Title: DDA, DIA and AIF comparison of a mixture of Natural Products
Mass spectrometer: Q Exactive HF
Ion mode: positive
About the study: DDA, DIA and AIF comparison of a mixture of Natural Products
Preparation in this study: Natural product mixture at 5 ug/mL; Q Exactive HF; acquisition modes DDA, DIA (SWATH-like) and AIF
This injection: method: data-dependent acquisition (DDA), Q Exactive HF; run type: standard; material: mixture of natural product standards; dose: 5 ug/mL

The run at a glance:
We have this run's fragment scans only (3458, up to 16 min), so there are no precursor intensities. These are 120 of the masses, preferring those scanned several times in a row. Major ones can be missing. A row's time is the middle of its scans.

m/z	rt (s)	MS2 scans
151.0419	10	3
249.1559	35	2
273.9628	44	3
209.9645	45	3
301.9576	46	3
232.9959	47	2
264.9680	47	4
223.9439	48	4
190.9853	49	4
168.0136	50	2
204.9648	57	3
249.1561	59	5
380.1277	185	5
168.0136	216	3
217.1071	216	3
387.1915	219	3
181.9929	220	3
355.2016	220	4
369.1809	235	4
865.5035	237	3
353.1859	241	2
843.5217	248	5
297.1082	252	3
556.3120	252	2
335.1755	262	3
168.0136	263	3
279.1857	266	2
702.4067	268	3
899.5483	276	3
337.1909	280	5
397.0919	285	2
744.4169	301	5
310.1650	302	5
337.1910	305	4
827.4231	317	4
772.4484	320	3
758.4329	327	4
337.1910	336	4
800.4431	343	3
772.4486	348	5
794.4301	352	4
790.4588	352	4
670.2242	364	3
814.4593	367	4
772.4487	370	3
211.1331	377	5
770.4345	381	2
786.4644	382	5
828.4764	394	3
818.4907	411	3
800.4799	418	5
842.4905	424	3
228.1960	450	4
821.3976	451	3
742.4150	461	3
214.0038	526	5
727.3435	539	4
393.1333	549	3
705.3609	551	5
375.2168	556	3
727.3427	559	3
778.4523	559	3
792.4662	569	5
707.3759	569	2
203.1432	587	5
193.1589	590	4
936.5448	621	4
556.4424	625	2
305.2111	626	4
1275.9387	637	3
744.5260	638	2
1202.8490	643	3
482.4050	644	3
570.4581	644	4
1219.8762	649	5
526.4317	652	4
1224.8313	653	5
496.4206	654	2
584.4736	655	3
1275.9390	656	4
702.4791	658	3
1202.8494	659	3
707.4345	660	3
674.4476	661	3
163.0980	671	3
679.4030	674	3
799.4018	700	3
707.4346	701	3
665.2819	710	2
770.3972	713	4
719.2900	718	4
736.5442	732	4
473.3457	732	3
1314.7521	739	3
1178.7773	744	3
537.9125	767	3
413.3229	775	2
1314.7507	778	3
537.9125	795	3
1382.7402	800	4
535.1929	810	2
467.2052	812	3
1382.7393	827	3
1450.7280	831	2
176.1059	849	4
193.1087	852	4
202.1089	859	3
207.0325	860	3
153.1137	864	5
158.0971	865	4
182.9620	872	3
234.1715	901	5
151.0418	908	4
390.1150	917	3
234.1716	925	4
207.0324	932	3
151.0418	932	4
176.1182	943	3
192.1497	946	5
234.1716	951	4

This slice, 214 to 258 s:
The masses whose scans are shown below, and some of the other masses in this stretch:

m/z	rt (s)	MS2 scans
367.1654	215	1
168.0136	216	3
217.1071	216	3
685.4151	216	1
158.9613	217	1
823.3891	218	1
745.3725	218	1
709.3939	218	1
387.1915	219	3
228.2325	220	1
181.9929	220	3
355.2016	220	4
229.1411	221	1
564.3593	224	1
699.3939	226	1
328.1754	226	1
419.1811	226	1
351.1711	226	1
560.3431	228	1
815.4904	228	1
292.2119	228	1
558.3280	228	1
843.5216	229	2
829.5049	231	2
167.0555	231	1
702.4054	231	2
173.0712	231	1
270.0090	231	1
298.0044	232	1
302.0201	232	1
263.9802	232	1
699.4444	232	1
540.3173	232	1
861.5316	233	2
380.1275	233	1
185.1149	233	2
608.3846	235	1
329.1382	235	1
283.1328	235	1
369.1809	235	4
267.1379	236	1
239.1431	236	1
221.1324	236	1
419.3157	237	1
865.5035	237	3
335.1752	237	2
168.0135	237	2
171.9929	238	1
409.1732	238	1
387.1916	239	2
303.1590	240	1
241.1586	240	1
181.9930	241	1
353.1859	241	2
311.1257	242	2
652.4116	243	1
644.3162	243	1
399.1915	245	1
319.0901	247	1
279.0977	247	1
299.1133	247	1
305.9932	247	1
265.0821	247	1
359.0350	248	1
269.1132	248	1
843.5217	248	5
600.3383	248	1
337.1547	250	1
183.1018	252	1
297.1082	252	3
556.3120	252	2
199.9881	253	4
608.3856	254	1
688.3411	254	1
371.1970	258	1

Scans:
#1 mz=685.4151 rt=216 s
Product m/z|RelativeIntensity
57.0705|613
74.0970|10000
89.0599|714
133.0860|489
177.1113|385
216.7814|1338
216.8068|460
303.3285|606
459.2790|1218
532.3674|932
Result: By mass alone: 89.0599 C4H9O2+, 74.0970 C4H12N+, 57.0705 C4H9+.

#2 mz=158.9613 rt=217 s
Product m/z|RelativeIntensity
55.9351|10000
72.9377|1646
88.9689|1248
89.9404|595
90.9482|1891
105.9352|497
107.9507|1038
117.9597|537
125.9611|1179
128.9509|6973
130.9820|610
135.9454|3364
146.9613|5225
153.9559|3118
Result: Likely salt cluster ion. Confidence 0.80.

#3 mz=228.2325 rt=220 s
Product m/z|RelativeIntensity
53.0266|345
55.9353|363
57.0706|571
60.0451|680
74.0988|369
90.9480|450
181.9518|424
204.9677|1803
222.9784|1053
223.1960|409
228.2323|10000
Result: Ion formula probably C14H30NO+.

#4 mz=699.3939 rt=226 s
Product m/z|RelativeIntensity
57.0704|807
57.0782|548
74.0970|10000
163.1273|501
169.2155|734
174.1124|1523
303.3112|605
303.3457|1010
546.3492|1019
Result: By mass alone: 174.1124 C8H16NO3+, 74.0970 C4H12N+, 57.0704 C4H9+.

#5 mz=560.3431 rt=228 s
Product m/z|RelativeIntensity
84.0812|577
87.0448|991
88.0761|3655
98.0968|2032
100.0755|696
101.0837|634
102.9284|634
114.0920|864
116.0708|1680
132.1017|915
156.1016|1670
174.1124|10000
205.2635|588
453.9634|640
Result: C28H50NO10+; most likely C28H49NO10 as [M+H]+. No structure assigned. Confidence 0.90. Class: Organooxygen compounds.
Fragment ions:
  84.0812 C5H10N+
  87.0448 C4H7O2+
  88.0761 C4H10NO+
  98.0968 C6H12N+
  100.0755 C5H10NO+
  114.0920 C6H12NO+
  116.0708 C5H10NO2+
  132.1017 C6H14NO2+
  156.1016 C8H14NO2+
  174.1124 C8H16NO3+

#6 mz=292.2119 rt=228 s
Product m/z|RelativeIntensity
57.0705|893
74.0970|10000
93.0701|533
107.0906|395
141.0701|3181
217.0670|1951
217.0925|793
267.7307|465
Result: Tentative formulas, best first: C14H30NO5+, score 0.74. If C14H30NO5+: peaks explained: 141.0701 C11H9+, 93.0701 C7H9+, 57.0705 C4H9+.

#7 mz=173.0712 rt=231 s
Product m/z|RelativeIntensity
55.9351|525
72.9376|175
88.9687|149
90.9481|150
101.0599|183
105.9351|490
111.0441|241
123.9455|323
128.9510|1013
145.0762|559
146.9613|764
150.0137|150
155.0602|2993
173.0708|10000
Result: C10H9N2O+; most likely C10H8N2O as [M+H]+. No structure assigned. Confidence 0.78.
Fragment ions:
  145.0762 C9H9N2+
  155.0602 C10H7N2+
  173.0708 precursor

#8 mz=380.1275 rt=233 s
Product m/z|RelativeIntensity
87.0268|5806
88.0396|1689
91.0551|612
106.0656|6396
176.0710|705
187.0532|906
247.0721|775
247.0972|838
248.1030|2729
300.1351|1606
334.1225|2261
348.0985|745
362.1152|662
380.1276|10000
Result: Ion formula probably C17H22N3O5S+. Confidence 0.74.
Fragment ions:
  87.0268 C4H7S+
  88.0396 C3H6NO2+
  91.0551 C7H7+
  106.0656 C7H8N+
  176.0710 C10H10NO2+
  187.0532 C7H11N2O2S+
  247.0721 C12H11N2O4+
  247.0972 C14H15O4+
  248.1030 C12H14N3O3+
  300.1351 C16H18N3O3+
  334.1225 C16H20N3O3S+
  380.1276 precursor

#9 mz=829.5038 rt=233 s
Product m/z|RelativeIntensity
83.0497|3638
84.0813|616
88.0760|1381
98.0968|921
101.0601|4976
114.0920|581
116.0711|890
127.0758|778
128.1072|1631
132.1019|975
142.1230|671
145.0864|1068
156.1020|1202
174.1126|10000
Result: C42H73N2O14+; most likely C42H72N2O14 as [M+H]+. No structure assigned. Confidence 0.99. Class: Organooxygen compounds.
Ranked candidates for C42H72N2O14 [M+H]+:
  CC1CC=CC=CC(OC2CCC(N(C)C)C(C)O2)C(C)CC(CC=O)C(OC2OC(C)C(OC3CC(C)(O)C(O)C(C)O3)C(N(C)C)C2O)C(O)C(O)CC(=O)O1 (in silico): 0.08
  CNC1CCC(OC2C=CC=CCC(C)OC(=O)CC(O)C(OC)C(OC3OC(C)C(OC4CC(C)(O)C(O)C(C)O4)C(N(C)C)C3O)C(CC=O)CC2C)OC1C (in silico): 0.06
  other: 0.86
Fragment ions:
  83.0497 C5H7O+
  84.0813 C5H10N+
  88.0760 C4H10NO+
  98.0968 C6H12N+
  101.0601 C5H9O2+
  114.0920 C6H12NO+
  116.0711 C5H10NO2+
  127.0758 C7H11O2+
  128.1072 C7H14NO+
  132.1019 C6H14NO2+
  142.1230 C8H16NO+
  145.0864 C7H13O3+
  156.1020 C8H14NO2+
  174.1126 C8H16NO3+

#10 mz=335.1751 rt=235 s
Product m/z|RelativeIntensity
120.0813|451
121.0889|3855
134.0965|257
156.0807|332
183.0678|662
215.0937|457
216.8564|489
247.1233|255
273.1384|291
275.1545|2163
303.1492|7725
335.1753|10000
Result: Ion formula C21H23N2O2+; adduct and structure open. Confidence 1.00.
Ranked candidates for C21H22N2O2 [M+H]+:
  C=CC12C=CCN3CCC4(C(=C(C(=O)OC)C1)Nc1ccccc14)C32: 0.14
  other: 0.86
Fragment ions:
  120.0813 C8H10N+
  121.0889 C8H11N+•
  156.0807 C11H10N+
  275.1545 C19H19N2+
  303.1492 C20H19N2O+
  335.1753 precursor

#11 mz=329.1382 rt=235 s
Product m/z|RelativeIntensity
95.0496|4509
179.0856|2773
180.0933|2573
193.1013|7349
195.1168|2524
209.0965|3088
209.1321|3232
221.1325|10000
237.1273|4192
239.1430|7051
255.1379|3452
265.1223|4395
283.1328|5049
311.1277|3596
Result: Ion formula C19H21O5+; adduct and structure open. Confidence 1.00. Class: Prenol lipids.
Fragment ions:
  95.0496 C6H7O+
  179.0856 C14H11+
  180.0933 C14H12+•
  193.1013 C15H13+
  195.1168 C15H15+
  209.0965 C15H13O+
  209.1321 C16H17+
  221.1325 C17H17+
  237.1273 C17H17O+
  239.1430 C17H19O+
  255.1379 C17H19O2+
  265.1223 C18H17O2+
  283.1328 C18H19O3+
  311.1277 C19H19O4+

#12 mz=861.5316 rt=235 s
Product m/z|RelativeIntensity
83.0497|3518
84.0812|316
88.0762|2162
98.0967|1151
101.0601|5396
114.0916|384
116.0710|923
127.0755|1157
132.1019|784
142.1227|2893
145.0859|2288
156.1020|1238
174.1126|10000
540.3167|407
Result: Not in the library, but it fragments like Spiramycin (COC1C(O)CC(=O)OC(C)CC=CC=CC(OC2CCC(N(C)C)C(C)O2)C(C)CC(CC=O)C1OC1OC(C)C(OC2CC(C)(O)C(O)C(C)O2)C(N(C)C)C1O) offset by +18.0106 = +H2O. That gives C43H77N2O15+. Most simply water added: a hydrated form, or a less dehydrated ion of the same compound, position undetermined. The scaffold is a hypothesis.
Fragment ions:
  83.0497 C5H7O+
  84.0812 C5H10N+
  88.0762 C4H10NO+
  98.0967 C6H12N+
  101.0601 C5H9O2+
  114.0916 C6H12NO+
  116.0710 C5H10NO2+
  127.0755 C7H11O2+
  132.1019 C6H14NO2+
  142.1227 C8H16NO+
  145.0859 C7H13O3+
  156.1020 C8H14NO2+
  174.1126 C8H16NO3+
  540.3167 C28H46NO9+

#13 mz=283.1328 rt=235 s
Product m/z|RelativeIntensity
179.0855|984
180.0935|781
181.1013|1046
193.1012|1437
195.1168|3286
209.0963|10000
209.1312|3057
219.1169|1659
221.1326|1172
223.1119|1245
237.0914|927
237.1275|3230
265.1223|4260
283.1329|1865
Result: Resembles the [M+H-H2O]+ spectrum of Gibberellic acid (C=C1CC23CC1(O)CCC2C12C=CC(O)C(C)(C(=O)O1)C2C3C(=O)O, m/z 329.1384); the precursor differs by -CH2O2. Ion formula C18H19O3+. The scaffold is a hypothesis.
Fragment ions:
  179.0855 C14H11+
  181.1013 C14H13+
  193.1012 C15H13+
  195.1168 C15H15+
  209.0963 C15H13O+
  219.1169 C17H15+
  221.1326 C17H17+
  223.1119 C16H15O+
  237.1275 C17H17O+
  265.1223 C18H17O2+
  283.1329 precursor

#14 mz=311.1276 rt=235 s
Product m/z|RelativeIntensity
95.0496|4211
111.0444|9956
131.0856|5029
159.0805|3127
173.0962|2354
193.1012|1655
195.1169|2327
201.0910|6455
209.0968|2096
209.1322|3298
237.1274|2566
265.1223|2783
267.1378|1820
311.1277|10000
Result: Ion formula C19H19O4+; adduct and structure open. Confidence 1.00.
Fragment ions:
  95.0496 C6H7O+
  111.0444 C6H7O2+
  131.0856 C10H11+
  159.0805 C11H11O+
  173.0962 C12H13O+
  193.1012 C15H13+
  195.1169 C15H15+
  201.0910 C13H13O2+
  209.0968 C15H13O+
  209.1322 C16H17+
  237.1274 C17H17O+
  265.1223 C18H17O2+
  267.1378 C18H19O2+
  311.1277 precursor

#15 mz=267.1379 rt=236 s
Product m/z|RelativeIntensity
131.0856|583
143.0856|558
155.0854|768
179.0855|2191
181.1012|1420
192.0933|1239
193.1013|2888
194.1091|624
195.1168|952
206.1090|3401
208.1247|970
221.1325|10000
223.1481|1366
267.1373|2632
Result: Ion formula C18H19O2+; adduct and structure open. Confidence 1.00.
Fragment ions:
  131.0856 C10H11+
  143.0856 C11H11+
  155.0854 C12H11+
  179.0855 C14H11+
  181.1012 C14H13+
  192.0933 C15H12+•
  193.1013 C15H13+
  195.1168 C15H15+
  206.1090 C16H14+•
  221.1325 C17H17+
  223.1481 C17H19+
  267.1373 precursor

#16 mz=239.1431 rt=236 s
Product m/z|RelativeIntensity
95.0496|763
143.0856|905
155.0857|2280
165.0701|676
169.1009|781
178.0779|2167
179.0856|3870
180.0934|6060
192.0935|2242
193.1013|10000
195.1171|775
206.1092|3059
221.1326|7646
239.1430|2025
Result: Ion formula C17H19O+; adduct and structure open. Confidence 1.00.
Fragment ions:
  95.0496 C6H7O+
  143.0856 C11H11+
  155.0857 C12H11+
  165.0701 C13H9+
  169.1009 C13H13+
  178.0779 C14H10+•
  179.0856 C14H11+
  180.0934 C14H12+•
  192.0935 C15H12+•
  193.1013 C15H13+
  195.1171 C15H15+
  206.1092 C16H14+•
  221.1326 C17H17+
  239.1430 precursor

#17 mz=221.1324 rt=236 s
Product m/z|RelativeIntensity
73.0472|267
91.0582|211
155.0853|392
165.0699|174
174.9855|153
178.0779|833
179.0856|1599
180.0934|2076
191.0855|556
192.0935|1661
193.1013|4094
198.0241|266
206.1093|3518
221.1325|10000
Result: Ion formula C17H17+; adduct and structure open. Confidence 0.99.
Fragment ions:
  155.0853 C12H11+
  165.0699 C13H9+
  178.0779 C14H10+•
  179.0856 C14H11+
  180.0934 C14H12+•
  191.0855 C15H11+
  192.0935 C15H12+•
  193.1013 C15H13+
  206.1093 C16H14+•
  221.1325 precursor

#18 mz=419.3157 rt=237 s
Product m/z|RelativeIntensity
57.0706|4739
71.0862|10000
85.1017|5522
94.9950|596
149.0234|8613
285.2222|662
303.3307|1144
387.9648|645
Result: C26H43O4+; most likely C26H42O4 as [M+H]+. No structure assigned. Confidence 0.97.
Fragment ions:
  57.0706 C4H9+
  71.0862 C5H11+
  85.1017 C6H13+
  149.0234 C8H5O3+
  285.2222 C20H29O+

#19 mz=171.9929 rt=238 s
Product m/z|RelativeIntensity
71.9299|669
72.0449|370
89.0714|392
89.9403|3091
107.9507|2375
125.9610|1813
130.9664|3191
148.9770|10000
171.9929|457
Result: Likely inorganic or metal-containing ion. Confidence 0.80.

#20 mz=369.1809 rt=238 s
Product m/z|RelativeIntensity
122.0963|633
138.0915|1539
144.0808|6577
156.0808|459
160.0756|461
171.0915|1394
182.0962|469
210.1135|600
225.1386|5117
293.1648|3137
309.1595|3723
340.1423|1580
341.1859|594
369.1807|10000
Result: Ion formula C21H25N2O4+; adduct and structure open. Confidence 1.00.
Fragment ions:
  122.0963 C8H12N+
  138.0915 C8H12NO+
  144.0808 C10H10N+
  156.0808 C11H10N+
  160.0756 C10H10NO+
  171.0915 C11H11N2+
  182.0962 C13H12N+
  210.1135 C11H16NO3+
  225.1386 C15H17N2+
  293.1648 C19H21N2O+
  309.1595 C19H21N2O2+
  340.1423 C19H20N2O4+•
  341.1859 C20H25N2O3+
  369.1807 precursor

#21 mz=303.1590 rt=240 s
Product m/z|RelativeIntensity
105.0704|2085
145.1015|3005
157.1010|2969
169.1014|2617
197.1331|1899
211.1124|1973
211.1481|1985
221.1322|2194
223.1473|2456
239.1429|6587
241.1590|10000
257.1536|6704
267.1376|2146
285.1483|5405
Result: Ion formula C18H23O4+; adduct and structure open. Confidence 1.00.
Fragment ions:
  105.0704 C8H9+
  145.1015 C11H13+
  157.1010 C12H13+
  169.1014 C13H13+
  197.1331 C15H17+
  211.1124 C15H15O+
  211.1481 C16H19+
  221.1322 C17H17+
  239.1429 C17H19O+
  241.1590 C17H21O+
  257.1536 C17H21O2+
  267.1376 C18H19O2+
  285.1483 C18H21O3+

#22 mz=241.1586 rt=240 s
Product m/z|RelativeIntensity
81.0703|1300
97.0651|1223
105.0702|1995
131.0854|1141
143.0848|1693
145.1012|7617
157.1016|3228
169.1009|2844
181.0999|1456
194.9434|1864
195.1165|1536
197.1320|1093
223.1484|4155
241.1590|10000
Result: Ion formula C17H21O+; adduct and structure open. Confidence 1.00.
Fragment ions:
  81.0703 C6H9+
  97.0651 C6H9O+
  105.0702 C8H9+
  131.0854 C10H11+
  145.1012 C11H13+
  157.1016 C12H13+
  169.1009 C13H13+
  195.1165 C15H15+
  197.1320 C15H17+
  223.1484 C17H19+
  241.1590 precursor

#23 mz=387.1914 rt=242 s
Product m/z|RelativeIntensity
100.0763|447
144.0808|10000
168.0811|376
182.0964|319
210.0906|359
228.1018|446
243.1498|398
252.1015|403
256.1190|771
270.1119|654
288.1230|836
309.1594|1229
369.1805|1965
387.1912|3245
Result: C21H27N2O5+; most likely C21H26N2O5 as [M+H]+. No structure assigned. Confidence 0.98.
Fragment ions:
  100.0763 C5H10NO+
  144.0808 C10H10N+
  228.1018 C14H14NO2+
  252.1015 C16H14NO2+
  256.1190 C12H18NO5+
  288.1230 C16H18NO4+
  309.1594 C19H21N2O2+
  369.1805 C21H25N2O4+
  387.1912 precursor

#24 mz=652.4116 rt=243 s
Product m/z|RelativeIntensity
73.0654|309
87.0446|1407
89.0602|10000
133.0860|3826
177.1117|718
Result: Tentative: HO-PEG14-OH (C28H58O15, [M+NH4]+), C(COCCOCCOCCOCCOCCOCCOCCOCCOCCOCCO)OCCOCCOCCO, or a close isomer.
Fragment ions:
  73.0654 C4H9O+
  87.0446 C4H7O2+
  89.0602 C4H9O2+
  133.0860 C6H13O3+
  177.1117 C8H17O4+

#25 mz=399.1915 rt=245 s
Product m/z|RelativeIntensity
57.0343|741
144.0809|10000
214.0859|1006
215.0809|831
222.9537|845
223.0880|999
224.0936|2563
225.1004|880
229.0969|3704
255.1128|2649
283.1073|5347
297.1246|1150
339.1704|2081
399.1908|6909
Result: C22H27N2O5+; most likely C22H26N2O5 as [M+H]+. No structure assigned. Confidence 0.93.
Fragment ions:
  57.0343 C3H5O+
  144.0809 C10H10N+
  214.0859 C13H12NO2+
  215.0809 C12H11N2O2+
  223.0880 C14H11N2O+
  229.0969 C13H13N2O2+
  255.1128 C15H15N2O2+
  283.1073 C16H15N2O3+
  297.1246 C17H17N2O3+
  339.1704 C20H23N2O3+
  399.1908 precursor

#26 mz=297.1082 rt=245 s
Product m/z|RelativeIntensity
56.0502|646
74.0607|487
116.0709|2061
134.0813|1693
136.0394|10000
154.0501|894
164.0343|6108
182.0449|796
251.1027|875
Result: C13H16N2O6, [M+H]+: methyl 2-[(3-formamido-2-hydroxybenzoyl)amino]-3-hydroxybutanoate or an isomer (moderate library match). COC(=O)C(NC(=O)c1cccc(NC=O)c1O)C(C)O.
Fragment ions:
  74.0607 C3H8NO+
  116.0709 C5H10NO2+
  134.0813 C5H12NO3+
  136.0394 C7H6NO2+
  154.0501 C7H8NO3+
  164.0343 C8H6NO3+
  182.0449 C8H8NO4+
  251.1027 C12H15N2O4+

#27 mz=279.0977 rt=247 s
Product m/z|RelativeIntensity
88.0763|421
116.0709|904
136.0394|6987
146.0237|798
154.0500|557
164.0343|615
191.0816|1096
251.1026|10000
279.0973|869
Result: Ion formula C13H15N2O5+; adduct and structure open. Confidence 0.99.
Ranked candidates:
  COC(=O)C(NC(=O)c1cccc(NC=O)c1O)C(C)O as [M+H-H2O]+: 0.17
  COC(=O)C1N=C(c2cccc(NC=O)c2O)OC1C as [M+H]+ (in silico): 0.05
  CC1COC(=O)C1NC(=O)c1cccc(NC=O)c1O as [M+H]+ (in silico): 0.03
  other: 0.75
Fragment ions:
  88.0763 C4H10NO+
  116.0709 C5H10NO2+
  136.0394 C7H6NO2+
  154.0500 C7H8NO3+
  164.0343 C8H6NO3+
  191.0816 C10H11N2O2+
  251.1026 C12H15N2O4+
  279.0973 precursor

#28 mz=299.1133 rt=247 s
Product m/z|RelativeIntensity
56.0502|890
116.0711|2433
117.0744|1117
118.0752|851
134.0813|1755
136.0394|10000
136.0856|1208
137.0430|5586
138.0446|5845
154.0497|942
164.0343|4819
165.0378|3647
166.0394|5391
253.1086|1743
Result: Precursor loses CH2O2 to 253.1086. By mass alone: 134.0813 C5H12NO3+, 116.0711 C5H10NO2+.

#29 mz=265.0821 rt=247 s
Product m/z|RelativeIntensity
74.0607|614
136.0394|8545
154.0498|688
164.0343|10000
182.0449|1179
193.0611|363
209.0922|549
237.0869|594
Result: C12H13N2O5+; most likely C12H12N2O5 as [M+H]+. No structure assigned. Confidence 0.73.
Ranked candidates:
  Streptomyceamide B, CC1OC(=O)c2cccc(NC=O)c2OC(=O)C1N as [M+H]+: 0.20
  CC1OC(=O)C1NC(=O)c1cccc(NC=O)c1O as [M+H]+ (in silico): 0.09
  N-(3-formamido-2-hydroxybenzoyl)-l-threonine, CC(O)C(NC(=O)c1cccc(NC=O)c1O)C(=O)O as [M+H-H2O]+: 0.06
  other: 0.65
Fragment ions:
  74.0607 C3H8NO+
  136.0394 C7H6NO2+
  154.0498 C7H8NO3+
  164.0343 C8H6NO3+
  182.0449 C8H8NO4+
  209.0922 C10H13N2O3+
  237.0869 C11H13N2O4+

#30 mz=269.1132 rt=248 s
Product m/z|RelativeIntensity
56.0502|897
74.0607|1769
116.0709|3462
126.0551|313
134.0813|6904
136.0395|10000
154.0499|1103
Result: C12H17N2O5+; most likely C12H16N2O5 as [M+H]+. No structure assigned. Confidence 0.99. Class: Carboxylic acids and derivatives.
Ranked candidates for C12H16N2O5 [M+H]+:
  COC(=O)C(NC(=O)c1cccc(N)c1O)C(C)O (in silico): 0.20
  other: 0.80
Fragment ions:
  56.0502 C3H6N+
  74.0607 C3H8NO+
  116.0709 C5H10NO2+
  134.0813 C5H12NO3+
  136.0395 C7H6NO2+
  154.0499 C7H8NO3+

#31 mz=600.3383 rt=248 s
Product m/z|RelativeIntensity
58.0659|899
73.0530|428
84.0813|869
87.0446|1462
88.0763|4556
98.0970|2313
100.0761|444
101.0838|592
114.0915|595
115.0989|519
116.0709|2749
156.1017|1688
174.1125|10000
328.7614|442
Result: C30H50NO11+; most likely C30H49NO11 as [M+H]+. No structure assigned. Confidence 0.96. Class: Organooxygen compounds.
Fragment ions:
  58.0659 C3H8N+
  84.0813 C5H10N+
  87.0446 C4H7O2+
  88.0763 C4H10NO+
  98.0970 C6H12N+
  100.0761 C5H10NO+
  114.0915 C6H12NO+
  116.0709 C5H10NO2+
  156.1017 C8H14NO2+
  174.1125 C8H16NO3+

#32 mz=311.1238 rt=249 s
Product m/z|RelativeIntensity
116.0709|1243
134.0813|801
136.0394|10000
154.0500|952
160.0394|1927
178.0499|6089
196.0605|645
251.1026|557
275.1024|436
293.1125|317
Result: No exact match. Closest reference: methyl 2-[(3-formamido-2-hydroxybenzoyl)amino]-3-hydroxybutanoate, COC(=O)C(NC(=O)c1cccc(NC=O)c1O)C(C)O ([M+H]+ 297.1081), shifted by +14.0157 (+CH2). So [M+H]+ of C14H18N2O6. The link is tentative.
Fragment ions:
  116.0709 C5H10NO2+
  134.0813 C5H12NO3+
  136.0394 C7H6NO2+
  154.0500 C7H8NO3+
  160.0394 C9H6NO2+
  178.0499 C9H8NO3+
  196.0605 C9H10NO4+
  251.1026 C12H15N2O4+

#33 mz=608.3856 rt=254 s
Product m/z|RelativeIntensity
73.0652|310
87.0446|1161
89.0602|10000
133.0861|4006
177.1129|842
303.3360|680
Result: Best structure, with high confidence: HO-PEG13-OH, OCCOCCOCCOCCOCCOCCOCCOCCOCCOCCOCCOCCOCCO (C26H54O14, [M+NH4]+). Confidence 0.96. Class: Organooxygen compounds.
Ranked candidates for C26H54O14 [M+NH4]+:
  HO-PEG13-OH, OCCOCCOCCOCCOCCOCCOCCOCCOCCOCCOCCOCCOCCO: 0.96
  other: 0.04
Fragment ions:
  87.0446 C4H7O2+
  89.0602 C4H9O2+
  133.0861 C6H13O3+
  177.1129 C8H17O4+

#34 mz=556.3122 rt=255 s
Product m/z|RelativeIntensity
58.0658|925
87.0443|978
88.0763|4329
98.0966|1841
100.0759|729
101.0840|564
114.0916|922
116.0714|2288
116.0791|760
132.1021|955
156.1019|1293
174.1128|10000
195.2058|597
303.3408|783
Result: C28H46NO10+; most likely C28H45NO10 as [M+H]+. No structure assigned. Confidence 0.92.
Ranked candidates for C28H45NO10 [M+H]+:
  COC1C(O)CC(=O)OC(C)CC=CC=CC(=O)C(C)CC(CC=O)C1OC1OC(C)C(O)C(N(C)C)C1O (in silico): 0.09
  COC1C(O)CC(=O)OC(C)CC(=O)C=CC=CC(C)CC(CC=O)C1OC1OC(C)C(O)C(N(C)C)C1O: 0.04
  other: 0.87
Fragment ions:
  58.0658 C3H8N+
  87.0443 C4H7O2+
  88.0763 C4H10NO+
  98.0966 C6H12N+
  100.0759 C5H10NO+
  114.0916 C6H12NO+
  116.0714 C5H10NO2+
  132.1021 C6H14NO2+
  156.1019 C8H14NO2+
  174.1128 C8H16NO3+

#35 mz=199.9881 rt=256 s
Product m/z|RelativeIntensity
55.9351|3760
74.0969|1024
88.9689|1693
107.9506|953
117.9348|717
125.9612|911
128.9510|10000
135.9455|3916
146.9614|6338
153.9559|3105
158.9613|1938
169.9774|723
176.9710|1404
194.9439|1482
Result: Likely inorganic or metal-containing ion. Confidence 0.80.

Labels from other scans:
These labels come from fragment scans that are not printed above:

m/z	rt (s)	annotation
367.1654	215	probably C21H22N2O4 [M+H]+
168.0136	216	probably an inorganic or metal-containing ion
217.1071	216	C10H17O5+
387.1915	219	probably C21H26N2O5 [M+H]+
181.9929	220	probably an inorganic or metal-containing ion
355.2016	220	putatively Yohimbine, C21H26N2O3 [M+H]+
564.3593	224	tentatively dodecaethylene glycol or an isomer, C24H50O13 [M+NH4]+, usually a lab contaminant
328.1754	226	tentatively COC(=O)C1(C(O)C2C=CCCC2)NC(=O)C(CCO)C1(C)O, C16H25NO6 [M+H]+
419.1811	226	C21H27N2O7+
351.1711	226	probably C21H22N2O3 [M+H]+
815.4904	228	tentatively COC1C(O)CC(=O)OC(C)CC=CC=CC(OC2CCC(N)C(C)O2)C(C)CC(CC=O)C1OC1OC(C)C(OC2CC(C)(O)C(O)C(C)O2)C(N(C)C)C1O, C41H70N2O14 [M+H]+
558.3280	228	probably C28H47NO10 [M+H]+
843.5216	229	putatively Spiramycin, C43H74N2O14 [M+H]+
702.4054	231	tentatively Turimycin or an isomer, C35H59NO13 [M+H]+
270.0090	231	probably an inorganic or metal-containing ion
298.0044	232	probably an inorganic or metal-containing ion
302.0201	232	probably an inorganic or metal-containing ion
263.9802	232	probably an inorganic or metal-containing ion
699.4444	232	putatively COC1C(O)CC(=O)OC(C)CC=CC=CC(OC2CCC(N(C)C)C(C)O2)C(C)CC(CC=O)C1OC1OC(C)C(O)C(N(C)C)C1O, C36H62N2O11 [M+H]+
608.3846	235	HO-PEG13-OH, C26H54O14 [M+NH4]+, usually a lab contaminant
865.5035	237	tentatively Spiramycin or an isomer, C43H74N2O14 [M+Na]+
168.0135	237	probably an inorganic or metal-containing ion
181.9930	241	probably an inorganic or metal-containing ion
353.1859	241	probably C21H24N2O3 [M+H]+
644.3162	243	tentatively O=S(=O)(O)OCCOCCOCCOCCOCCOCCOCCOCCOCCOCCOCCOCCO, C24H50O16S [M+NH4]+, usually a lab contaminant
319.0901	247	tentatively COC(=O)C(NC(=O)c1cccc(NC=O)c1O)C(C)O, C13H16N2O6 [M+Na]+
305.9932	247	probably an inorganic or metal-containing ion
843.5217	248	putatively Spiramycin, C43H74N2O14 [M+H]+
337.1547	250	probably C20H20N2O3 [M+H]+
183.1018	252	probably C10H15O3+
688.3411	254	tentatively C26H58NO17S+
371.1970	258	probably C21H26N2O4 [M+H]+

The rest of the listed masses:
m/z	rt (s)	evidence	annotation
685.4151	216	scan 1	unknown
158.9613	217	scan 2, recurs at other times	probably a salt cluster ion (perhaps background, or a peak's tail)
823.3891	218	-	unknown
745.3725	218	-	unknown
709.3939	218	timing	probably [2M+H]+ of the molecule that gives 355.2016 (putatively Yohimbine)
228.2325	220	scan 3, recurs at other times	tentatively C14H30NO+ (perhaps background, or a peak's tail)
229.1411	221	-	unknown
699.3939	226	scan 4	unknown
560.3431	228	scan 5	probably C28H49NO10 [M+H]+
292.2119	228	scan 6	unknown
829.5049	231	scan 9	probably C42H72N2O14 [M+H]+
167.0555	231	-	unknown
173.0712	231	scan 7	probably C10H8N2O [M+H]+
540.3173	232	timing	probably [M+H-H2O]+ of the molecule that gives 558.3280 (C28H47NO10)
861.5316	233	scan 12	C43H77N2O15+
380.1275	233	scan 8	tentatively C17H22N3O5S+
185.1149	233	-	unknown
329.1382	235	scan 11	C19H21O5+
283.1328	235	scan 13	C18H19O3+
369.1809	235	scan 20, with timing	probably [M+H-H2O]+ of the molecule that gives 387.1916 (C21H26N2O5)
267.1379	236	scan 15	C18H19O2+
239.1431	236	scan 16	C17H19O+
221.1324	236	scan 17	C17H17+
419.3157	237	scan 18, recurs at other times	probably C26H42O4 [M+H]+ (perhaps background, or a peak's tail)
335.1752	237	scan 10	C21H23N2O2+
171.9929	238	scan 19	probably an inorganic or metal-containing ion
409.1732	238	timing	probably [M+Na]+ of the molecule that gives 387.1916 (C21H26N2O5)
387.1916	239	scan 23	probably C21H26N2O5 [M+H]+
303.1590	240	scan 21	C18H23O4+
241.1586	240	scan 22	C17H21O+
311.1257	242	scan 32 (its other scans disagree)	probably C14H18N2O6 [M+H]+
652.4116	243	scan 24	tentatively HO-PEG14-OH or an isomer, C28H58O15 [M+NH4]+, usually a lab contaminant
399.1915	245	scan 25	probably C22H26N2O5 [M+H]+
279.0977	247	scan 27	C13H15N2O5+
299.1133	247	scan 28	unknown
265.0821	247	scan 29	probably C12H12N2O5 [M+H]+
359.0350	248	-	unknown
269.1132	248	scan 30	probably C12H16N2O5 [M+H]+
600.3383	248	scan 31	probably C30H49NO11 [M+H]+
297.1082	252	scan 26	tentatively methyl 2-[(3-formamido-2-hydroxybenzoyl)amino]-3-hydroxybutanoate or an isomer, C13H16N2O6 [M+H]+
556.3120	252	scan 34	probably C28H45NO10 [M+H]+
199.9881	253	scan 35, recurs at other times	probably an inorganic or metal-containing ion (perhaps background, or a peak's tail)
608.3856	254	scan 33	HO-PEG13-OH, C26H54O14 [M+NH4]+, usually a lab contaminant

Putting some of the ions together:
- At 220 s, 2 masses probably come from one molecule, putatively Yohimbine (C21H26N2O3): 355.2016 [M+H]+ and 709.3939 [2M+H]+.
- At 228 s, 2 masses probably come from one molecule, C28H47NO10: 558.3280 [M+H]+ and 540.3173 [M+H-H2O]+.
- At 239 s, 3 masses probably come from one molecule, C21H26N2O5: 387.1916 [M+H]+, 409.1732 [M+Na]+ and 369.1809 [M+H-H2O]+.